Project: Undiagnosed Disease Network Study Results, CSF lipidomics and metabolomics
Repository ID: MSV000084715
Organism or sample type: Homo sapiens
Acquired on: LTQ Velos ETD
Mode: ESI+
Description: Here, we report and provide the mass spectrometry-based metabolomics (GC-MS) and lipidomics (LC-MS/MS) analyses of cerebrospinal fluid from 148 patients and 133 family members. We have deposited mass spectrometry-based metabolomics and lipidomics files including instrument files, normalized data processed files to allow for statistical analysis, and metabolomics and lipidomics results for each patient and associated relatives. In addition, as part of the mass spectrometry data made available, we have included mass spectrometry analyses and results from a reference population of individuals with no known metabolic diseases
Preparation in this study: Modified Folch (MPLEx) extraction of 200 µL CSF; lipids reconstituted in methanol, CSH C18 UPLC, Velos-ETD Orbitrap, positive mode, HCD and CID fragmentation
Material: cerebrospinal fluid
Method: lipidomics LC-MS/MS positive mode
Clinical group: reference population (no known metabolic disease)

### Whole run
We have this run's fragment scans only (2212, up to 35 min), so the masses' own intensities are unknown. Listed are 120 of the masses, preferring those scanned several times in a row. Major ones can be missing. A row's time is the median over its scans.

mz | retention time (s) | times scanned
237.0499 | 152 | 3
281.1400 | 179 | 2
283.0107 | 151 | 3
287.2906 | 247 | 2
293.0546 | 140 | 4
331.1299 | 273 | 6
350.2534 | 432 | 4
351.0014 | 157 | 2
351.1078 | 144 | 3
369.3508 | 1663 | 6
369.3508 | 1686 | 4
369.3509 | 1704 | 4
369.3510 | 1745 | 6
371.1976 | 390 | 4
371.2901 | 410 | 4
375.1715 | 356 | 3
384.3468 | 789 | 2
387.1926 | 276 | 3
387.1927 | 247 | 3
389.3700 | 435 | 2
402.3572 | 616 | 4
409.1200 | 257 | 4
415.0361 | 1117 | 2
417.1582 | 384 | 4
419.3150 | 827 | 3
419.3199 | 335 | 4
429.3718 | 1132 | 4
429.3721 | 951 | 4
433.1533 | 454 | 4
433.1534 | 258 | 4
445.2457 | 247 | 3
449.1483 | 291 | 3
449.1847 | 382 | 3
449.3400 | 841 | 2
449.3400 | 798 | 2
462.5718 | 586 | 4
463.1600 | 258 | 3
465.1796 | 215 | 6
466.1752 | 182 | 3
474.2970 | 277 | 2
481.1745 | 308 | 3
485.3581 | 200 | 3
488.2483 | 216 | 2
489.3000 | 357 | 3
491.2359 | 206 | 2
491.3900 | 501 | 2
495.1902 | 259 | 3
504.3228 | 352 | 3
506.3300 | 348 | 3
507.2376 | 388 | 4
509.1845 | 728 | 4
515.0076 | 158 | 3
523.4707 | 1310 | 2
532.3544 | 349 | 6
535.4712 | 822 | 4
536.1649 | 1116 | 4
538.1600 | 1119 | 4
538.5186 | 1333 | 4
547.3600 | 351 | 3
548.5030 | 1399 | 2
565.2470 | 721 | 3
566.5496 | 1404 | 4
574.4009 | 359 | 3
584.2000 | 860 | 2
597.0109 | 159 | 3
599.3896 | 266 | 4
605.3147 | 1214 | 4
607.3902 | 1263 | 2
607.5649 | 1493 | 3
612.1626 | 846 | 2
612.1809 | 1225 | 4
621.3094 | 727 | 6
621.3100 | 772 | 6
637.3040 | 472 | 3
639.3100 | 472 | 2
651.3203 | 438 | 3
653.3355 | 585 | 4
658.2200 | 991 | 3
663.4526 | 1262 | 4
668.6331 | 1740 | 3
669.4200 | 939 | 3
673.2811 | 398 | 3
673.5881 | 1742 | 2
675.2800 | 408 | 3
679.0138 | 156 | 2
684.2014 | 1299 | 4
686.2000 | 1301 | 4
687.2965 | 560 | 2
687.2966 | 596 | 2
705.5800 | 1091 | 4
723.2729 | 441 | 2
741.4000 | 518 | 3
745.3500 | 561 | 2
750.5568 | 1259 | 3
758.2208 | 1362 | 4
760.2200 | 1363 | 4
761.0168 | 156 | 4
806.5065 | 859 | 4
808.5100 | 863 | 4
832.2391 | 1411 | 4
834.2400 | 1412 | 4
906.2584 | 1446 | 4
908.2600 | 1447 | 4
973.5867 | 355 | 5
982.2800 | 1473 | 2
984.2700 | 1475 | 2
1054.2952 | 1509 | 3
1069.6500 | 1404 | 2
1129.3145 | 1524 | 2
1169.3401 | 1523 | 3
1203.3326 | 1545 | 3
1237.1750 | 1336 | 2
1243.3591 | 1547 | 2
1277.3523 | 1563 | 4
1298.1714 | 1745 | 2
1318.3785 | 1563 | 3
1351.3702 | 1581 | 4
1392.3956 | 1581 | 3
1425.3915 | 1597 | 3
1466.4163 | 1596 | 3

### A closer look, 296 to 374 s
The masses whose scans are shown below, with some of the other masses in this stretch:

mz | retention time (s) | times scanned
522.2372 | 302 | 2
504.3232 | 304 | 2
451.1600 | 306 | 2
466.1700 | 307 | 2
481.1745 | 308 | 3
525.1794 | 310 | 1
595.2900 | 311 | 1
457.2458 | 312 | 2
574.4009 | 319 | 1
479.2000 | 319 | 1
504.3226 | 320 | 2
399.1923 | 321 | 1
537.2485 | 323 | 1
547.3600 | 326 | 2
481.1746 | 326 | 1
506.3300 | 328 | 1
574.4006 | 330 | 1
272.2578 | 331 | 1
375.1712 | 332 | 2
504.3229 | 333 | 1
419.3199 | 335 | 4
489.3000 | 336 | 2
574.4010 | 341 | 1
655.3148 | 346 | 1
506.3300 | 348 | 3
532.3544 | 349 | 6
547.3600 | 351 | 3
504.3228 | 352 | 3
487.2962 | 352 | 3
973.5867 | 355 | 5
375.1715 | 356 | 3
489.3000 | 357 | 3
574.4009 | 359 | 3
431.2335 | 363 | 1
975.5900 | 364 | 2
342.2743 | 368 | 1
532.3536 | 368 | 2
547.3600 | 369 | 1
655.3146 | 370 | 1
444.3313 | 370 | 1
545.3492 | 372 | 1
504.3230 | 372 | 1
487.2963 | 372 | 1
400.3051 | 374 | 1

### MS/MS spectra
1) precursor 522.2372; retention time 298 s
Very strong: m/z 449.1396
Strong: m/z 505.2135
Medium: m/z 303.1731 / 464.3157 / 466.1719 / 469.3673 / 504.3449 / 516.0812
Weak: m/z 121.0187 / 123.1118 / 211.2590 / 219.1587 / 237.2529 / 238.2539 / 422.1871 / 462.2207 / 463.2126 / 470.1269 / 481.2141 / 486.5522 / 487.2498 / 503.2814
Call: Tentative formulas, best first: C30H33N3NaO4+ 0.08. Losses from the precursor: NH3 to 505.2135, C4H8 to 466.1719.

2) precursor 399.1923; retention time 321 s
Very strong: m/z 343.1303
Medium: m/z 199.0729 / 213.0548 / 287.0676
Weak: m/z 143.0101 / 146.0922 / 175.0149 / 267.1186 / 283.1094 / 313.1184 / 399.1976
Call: Tentative formulas, best first: C22H27N2O5+ 0.67. Top candidate: [M+H]+ of C22H26N2O5. If C22H27N2O5+: peaks explained: 343.1303 C18H19N2O5+, 287.0676 C14H11N2O5+, 213.0548 C13H9O3+, 199.0729 C8H11N2O4+. Losses from the precursor: C4H8 to 343.1303.

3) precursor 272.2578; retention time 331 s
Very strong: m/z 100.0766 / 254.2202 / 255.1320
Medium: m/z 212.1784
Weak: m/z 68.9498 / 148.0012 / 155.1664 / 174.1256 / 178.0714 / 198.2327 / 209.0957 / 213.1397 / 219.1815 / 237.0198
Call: C16H34NO2+; most likely C16H33NO2 as [M+H]+. No structure assigned.

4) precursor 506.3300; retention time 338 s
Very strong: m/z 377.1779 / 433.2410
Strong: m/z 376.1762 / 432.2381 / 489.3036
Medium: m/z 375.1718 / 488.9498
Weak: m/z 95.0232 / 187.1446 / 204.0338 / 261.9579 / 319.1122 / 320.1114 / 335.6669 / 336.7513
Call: Ion formula probably C29H47NO4P+. What was isolated is the M+2 isotope of that ion. (p = 0.63)

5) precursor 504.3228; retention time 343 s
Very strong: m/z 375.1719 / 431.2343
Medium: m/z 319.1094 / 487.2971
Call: Tentatively CC(C)(C)c1cc2c(c(C(C)(C)C)c1)OP(=O)(O)Oc1c(cc(C(C)(C)C)cc1C(C)(C)C)C2 (C29H43O4P, [M+NH4]+). (p = 0.62).
Possible structures for C29H43O4P [M+NH4]+ (probability):
- CC(C)(C)c1cc2c(c(C(C)(C)C)c1)OP(=O)(O)Oc1c(cc(C(C)(C)C)cc1C(C)(C)C)C2: 62%
- none of these: 38%
Annotated peaks:
- 319.1094 C17H20O4P+
- 375.1719 C21H28O4P+
- 431.2343 C25H36O4P+ loss of C4H11N
- 487.2971 C29H44O4P+ loss of NH3

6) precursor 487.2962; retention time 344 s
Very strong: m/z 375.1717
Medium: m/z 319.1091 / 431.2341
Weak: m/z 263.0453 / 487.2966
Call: Tentatively CC(C)(C)c1cc2c(c(C(C)(C)C)c1)OP(=O)(O)Oc1c(cc(C(C)(C)C)cc1C(C)(C)C)C2 (C29H43O4P, [M+H]+). (p = 0.54). Class: Organic phosphoric acids and derivatives.
Possible structures for C29H43O4P [M+H]+ (probability):
- CC(C)(C)c1cc2c(c(C(C)(C)C)c1)OP(=O)(O)Oc1c(cc(C(C)(C)C)cc1C(C)(C)C)C2: 54%
- CC(C)(C)c1ccc2c(C(C)(C)C)c1Cc1c(C(C)(C)C)ccc(c1C(C)(C)C)OP(=O)(O)O2: 4%
- COP1(=O)Oc2c(cc(C(C)(C)C)cc2C(C)(C)C)-c2cc(C(C)(C)C)cc(C(C)(C)C)c2O1: 4%
- CC(C)(C)c1cc2c(c(C(C)(C)C)c1)Cc1c(cc(C(C)(C)C)cc1C(C)(C)C)OP(=O)(O)O2: 4%
- none of these: 34%
Annotated peaks:
- 319.1091 C17H20O4P+
- 375.1717 C21H28O4P+
- 431.2341 C25H36O4P+ loss of C4H8
- 487.2966 C29H44O4P+ (precursor)

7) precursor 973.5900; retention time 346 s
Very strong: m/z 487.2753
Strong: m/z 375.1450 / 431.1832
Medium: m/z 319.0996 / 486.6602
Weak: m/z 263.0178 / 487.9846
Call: Comes out with scan 5, and the two masses fit one molecule, C29H43O4P, as [M+NH4]+ there and [2M+H]+ here. That would make the ion C58H87O8P2+.

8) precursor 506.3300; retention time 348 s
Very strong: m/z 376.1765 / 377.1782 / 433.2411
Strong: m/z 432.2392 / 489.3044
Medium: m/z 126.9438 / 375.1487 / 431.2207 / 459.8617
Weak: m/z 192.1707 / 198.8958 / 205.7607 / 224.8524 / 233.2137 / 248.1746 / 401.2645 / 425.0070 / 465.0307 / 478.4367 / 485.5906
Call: Ion formula probably C29H47NO4P+. What was isolated is the M+2 isotope of that ion. (p = 0.67)

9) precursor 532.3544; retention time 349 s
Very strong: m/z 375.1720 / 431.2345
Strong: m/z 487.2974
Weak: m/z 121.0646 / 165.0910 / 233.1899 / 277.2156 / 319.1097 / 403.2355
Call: Tentative formulas, best first: C33H46N3O3+ 0.12. Losses from the precursor: C2H7N to 487.2974.

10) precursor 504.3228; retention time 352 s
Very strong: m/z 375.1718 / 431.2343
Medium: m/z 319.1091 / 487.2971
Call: Tentatively CC(C)(C)c1cc2c(c(C(C)(C)C)c1)OP(=O)(O)Oc1c(cc(C(C)(C)C)cc1C(C)(C)C)C2 (C29H43O4P, [M+NH4]+). (p = 0.62).
Possible structures for C29H43O4P [M+NH4]+ (probability):
- CC(C)(C)c1cc2c(c(C(C)(C)C)c1)OP(=O)(O)Oc1c(cc(C(C)(C)C)cc1C(C)(C)C)C2: 62%
- none of these: 38%
Annotated peaks:
- 319.1091 C17H20O4P+
- 375.1718 C21H28O4P+
- 431.2343 C25H36O4P+ loss of C4H11N
- 487.2971 C29H44O4P+ loss of NH3

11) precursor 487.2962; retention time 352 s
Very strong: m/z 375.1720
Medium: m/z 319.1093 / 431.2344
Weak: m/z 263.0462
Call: Tentatively CC(C)(C)c1cc2c(c(C(C)(C)C)c1)OP(=O)(O)Oc1c(cc(C(C)(C)C)cc1C(C)(C)C)C2 (C29H43O4P, [M+H]+). (p = 0.54). Class: Organic phosphoric acids and derivatives.
Possible structures for C29H43O4P [M+H]+ (probability):
- CC(C)(C)c1cc2c(c(C(C)(C)C)c1)OP(=O)(O)Oc1c(cc(C(C)(C)C)cc1C(C)(C)C)C2: 54%
- CC(C)(C)c1ccc2c(C(C)(C)C)c1Cc1c(C(C)(C)C)ccc(c1C(C)(C)C)OP(=O)(O)O2: 4%
- COP1(=O)Oc2c(cc(C(C)(C)C)cc2C(C)(C)C)-c2cc(C(C)(C)C)cc(C(C)(C)C)c2O1: 4%
- CC(C)(C)c1cc2c(c(C(C)(C)C)c1)Cc1c(cc(C(C)(C)C)cc1C(C)(C)C)OP(=O)(O)O2: 4%
- none of these: 34%
Annotated peaks:
- 319.1093 C17H20O4P+
- 375.1720 C21H28O4P+
- 431.2344 C25H36O4P+ loss of C4H8

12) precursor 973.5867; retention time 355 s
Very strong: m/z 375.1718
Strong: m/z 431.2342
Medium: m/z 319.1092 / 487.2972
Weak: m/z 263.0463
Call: Appears at about the same time as scan 5, and together they fit one molecule, C29H43O4P, as [M+NH4]+ there and [2M+H]+ here. That would make the ion C58H87O8P2+.

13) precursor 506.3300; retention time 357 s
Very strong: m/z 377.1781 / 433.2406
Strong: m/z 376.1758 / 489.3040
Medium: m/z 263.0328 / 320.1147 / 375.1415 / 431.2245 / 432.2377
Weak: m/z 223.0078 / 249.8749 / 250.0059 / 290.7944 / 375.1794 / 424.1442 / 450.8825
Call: Ion formula probably C29H47NO4P+. What was isolated is the M+2 isotope of that ion. (p = 0.65)

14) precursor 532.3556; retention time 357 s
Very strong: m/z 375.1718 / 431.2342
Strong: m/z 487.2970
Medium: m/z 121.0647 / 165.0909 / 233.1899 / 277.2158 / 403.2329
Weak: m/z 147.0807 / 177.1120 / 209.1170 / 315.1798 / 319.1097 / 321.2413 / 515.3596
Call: Tentative formulas, best first: C30H50N3O3S+ 0.09. Losses from the precursor: C2H7N to 487.2970.

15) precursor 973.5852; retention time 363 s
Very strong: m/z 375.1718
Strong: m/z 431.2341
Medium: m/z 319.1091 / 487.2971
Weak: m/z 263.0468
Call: This mass peaks at the same time as that of scan 5, and the two masses fit one molecule, C29H43O4P, as [M+NH4]+ there and [2M+H]+ here. So this ion is probably C58H87O8P2+.

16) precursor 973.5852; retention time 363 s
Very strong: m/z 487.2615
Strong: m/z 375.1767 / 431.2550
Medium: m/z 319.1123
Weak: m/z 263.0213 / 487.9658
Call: This mass peaks at the same time as that of scan 5, and the two masses fit one molecule, C29H43O4P, as [M+NH4]+ there and [2M+H]+ here. So this ion is probably C58H87O8P2+.
Annotated peaks:
- 375.1767 C28H23O+

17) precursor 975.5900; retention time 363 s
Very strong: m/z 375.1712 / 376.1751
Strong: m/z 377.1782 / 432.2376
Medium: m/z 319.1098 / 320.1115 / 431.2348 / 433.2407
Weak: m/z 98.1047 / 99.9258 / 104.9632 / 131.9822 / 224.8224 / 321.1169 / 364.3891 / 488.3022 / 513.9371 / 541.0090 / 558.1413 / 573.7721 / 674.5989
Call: Ion formula probably C58H87O8P2+. What was isolated is the M+2 isotope of that ion. (p = 0.69)

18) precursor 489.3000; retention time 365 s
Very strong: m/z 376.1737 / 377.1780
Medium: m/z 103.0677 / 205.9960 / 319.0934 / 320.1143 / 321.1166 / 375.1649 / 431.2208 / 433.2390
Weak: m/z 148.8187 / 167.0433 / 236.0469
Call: Losses from the precursor: C4H8 to 433.2390.

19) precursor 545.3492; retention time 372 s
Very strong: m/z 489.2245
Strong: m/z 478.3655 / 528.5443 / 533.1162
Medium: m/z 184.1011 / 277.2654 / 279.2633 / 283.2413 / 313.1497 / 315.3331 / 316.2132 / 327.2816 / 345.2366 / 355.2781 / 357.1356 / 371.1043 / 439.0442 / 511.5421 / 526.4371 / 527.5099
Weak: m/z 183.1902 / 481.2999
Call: Ion formula probably C31H50N2O4P+. Another ion of the same compound would help confirm this. Much of the strong signal is not assigned to this ion.

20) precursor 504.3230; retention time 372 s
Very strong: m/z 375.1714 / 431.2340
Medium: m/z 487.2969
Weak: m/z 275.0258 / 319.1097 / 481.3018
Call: Tentatively CC(C)(C)c1cc2c(c(C(C)(C)C)c1)OP(=O)(O)Oc1c(cc(C(C)(C)C)cc1C(C)(C)C)C2 (C29H43O4P, [M+NH4]+). (p = 0.62).
Possible structures for C29H43O4P [M+NH4]+ (probability):
- CC(C)(C)c1cc2c(c(C(C)(C)C)c1)OP(=O)(O)Oc1c(cc(C(C)(C)C)cc1C(C)(C)C)C2: 62%
- none of these: 38%
Annotated peaks:
- 319.1097 C17H20O4P+
- 375.1714 C21H28O4P+
- 431.2340 C25H36O4P+ loss of C4H11N
- 487.2969 C29H44O4P+ loss of NH3

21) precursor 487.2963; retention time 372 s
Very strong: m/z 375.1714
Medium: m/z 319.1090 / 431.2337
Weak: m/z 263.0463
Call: Tentatively CC(C)(C)c1cc2c(c(C(C)(C)C)c1)OP(=O)(O)Oc1c(cc(C(C)(C)C)cc1C(C)(C)C)C2 (C29H43O4P, [M+H]+). (p = 0.54). Class: Organic phosphoric acids and derivatives.
Possible structures for C29H43O4P [M+H]+ (probability):
- CC(C)(C)c1cc2c(c(C(C)(C)C)c1)OP(=O)(O)Oc1c(cc(C(C)(C)C)cc1C(C)(C)C)C2: 54%
- CC(C)(C)c1ccc2c(C(C)(C)C)c1Cc1c(C(C)(C)C)ccc(c1C(C)(C)C)OP(=O)(O)O2: 4%
- COP1(=O)Oc2c(cc(C(C)(C)C)cc2C(C)(C)C)-c2cc(C(C)(C)C)cc(C(C)(C)C)c2O1: 4%
- CC(C)(C)c1cc2c(c(C(C)(C)C)c1)Cc1c(cc(C(C)(C)C)cc1C(C)(C)C)OP(=O)(O)O2: 4%
- none of these: 34%
Annotated peaks:
- 319.1090 C17H20O4P+
- 375.1714 C21H28O4P+
- 431.2337 C25H36O4P+ loss of C4H8

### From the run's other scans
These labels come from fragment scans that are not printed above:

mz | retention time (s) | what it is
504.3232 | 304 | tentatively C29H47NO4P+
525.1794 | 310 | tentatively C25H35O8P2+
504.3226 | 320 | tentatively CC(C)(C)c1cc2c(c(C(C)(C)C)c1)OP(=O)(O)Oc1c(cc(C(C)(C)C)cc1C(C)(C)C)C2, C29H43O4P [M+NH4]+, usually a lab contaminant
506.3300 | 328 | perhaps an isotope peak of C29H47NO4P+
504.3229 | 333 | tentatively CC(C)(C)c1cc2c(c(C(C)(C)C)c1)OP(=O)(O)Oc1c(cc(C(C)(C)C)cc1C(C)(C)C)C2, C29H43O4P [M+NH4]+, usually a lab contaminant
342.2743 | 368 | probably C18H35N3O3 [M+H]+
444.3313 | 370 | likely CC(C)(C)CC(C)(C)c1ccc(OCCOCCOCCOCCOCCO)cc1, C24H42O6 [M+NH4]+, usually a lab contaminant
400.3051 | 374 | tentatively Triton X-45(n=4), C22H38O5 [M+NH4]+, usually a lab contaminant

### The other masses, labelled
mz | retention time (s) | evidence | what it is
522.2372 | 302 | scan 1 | unassigned
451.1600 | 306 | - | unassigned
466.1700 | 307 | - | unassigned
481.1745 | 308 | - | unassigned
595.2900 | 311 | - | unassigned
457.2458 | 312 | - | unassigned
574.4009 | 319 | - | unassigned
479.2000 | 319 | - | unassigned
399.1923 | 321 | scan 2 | unassigned
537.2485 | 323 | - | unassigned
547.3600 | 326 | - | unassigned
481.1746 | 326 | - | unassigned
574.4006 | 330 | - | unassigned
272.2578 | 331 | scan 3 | probably C16H33NO2 [M+H]+
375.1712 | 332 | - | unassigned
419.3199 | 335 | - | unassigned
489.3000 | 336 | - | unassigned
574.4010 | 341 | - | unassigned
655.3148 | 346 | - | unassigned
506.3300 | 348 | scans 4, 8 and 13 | perhaps an isotope peak of C29H47NO4P+
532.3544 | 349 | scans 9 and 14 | unassigned
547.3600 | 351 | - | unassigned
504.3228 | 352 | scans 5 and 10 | tentatively CC(C)(C)c1cc2c(c(C(C)(C)C)c1)OP(=O)(O)Oc1c(cc(C(C)(C)C)cc1C(C)(C)C)C2, C29H43O4P [M+NH4]+, usually a lab contaminant
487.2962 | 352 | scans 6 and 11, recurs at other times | tentatively CC(C)(C)c1cc2c(c(C(C)(C)C)c1)OP(=O)(O)Oc1c(cc(C(C)(C)C)cc1C(C)(C)C)C2, C29H43O4P [M+H]+, usually a lab contaminant (perhaps background, or a peak's tail)
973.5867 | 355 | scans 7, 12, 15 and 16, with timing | probably [2M+H]+ of the molecule that gives 504.3228 (C29H43O4P), usually a lab contaminant
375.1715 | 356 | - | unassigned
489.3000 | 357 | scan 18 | unassigned
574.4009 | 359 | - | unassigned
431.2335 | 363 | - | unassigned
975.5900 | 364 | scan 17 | perhaps an isotope peak of C58H87O8P2+
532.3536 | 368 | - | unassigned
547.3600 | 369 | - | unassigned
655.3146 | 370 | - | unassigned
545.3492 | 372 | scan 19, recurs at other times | tentatively C31H50N2O4P+ (the spectrum may be mixed) (perhaps background, or a peak's tail)
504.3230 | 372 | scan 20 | tentatively CC(C)(C)c1cc2c(c(C(C)(C)C)c1)OP(=O)(O)Oc1c(cc(C(C)(C)C)cc1C(C)(C)C)C2, C29H43O4P [M+NH4]+, usually a lab contaminant
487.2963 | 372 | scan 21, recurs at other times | tentatively CC(C)(C)c1cc2c(c(C(C)(C)C)c1)OP(=O)(O)Oc1c(cc(C(C)(C)C)cc1C(C)(C)C)C2, C29H43O4P [M+H]+, usually a lab contaminant (perhaps background, or a peak's tail)

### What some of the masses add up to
- At 352 s, 2 masses probably come from one molecule, tentatively CC(C)(C)c1cc2c(c(C(C)(C)C)c1)OP(=O)(O)Oc1c(cc(C(C)(C)C)cc1C(C)(C)C)C2 (C29H43O4P), usually a lab contaminant: 504.3228 [M+NH4]+ and 973.5867 [2M+H]+.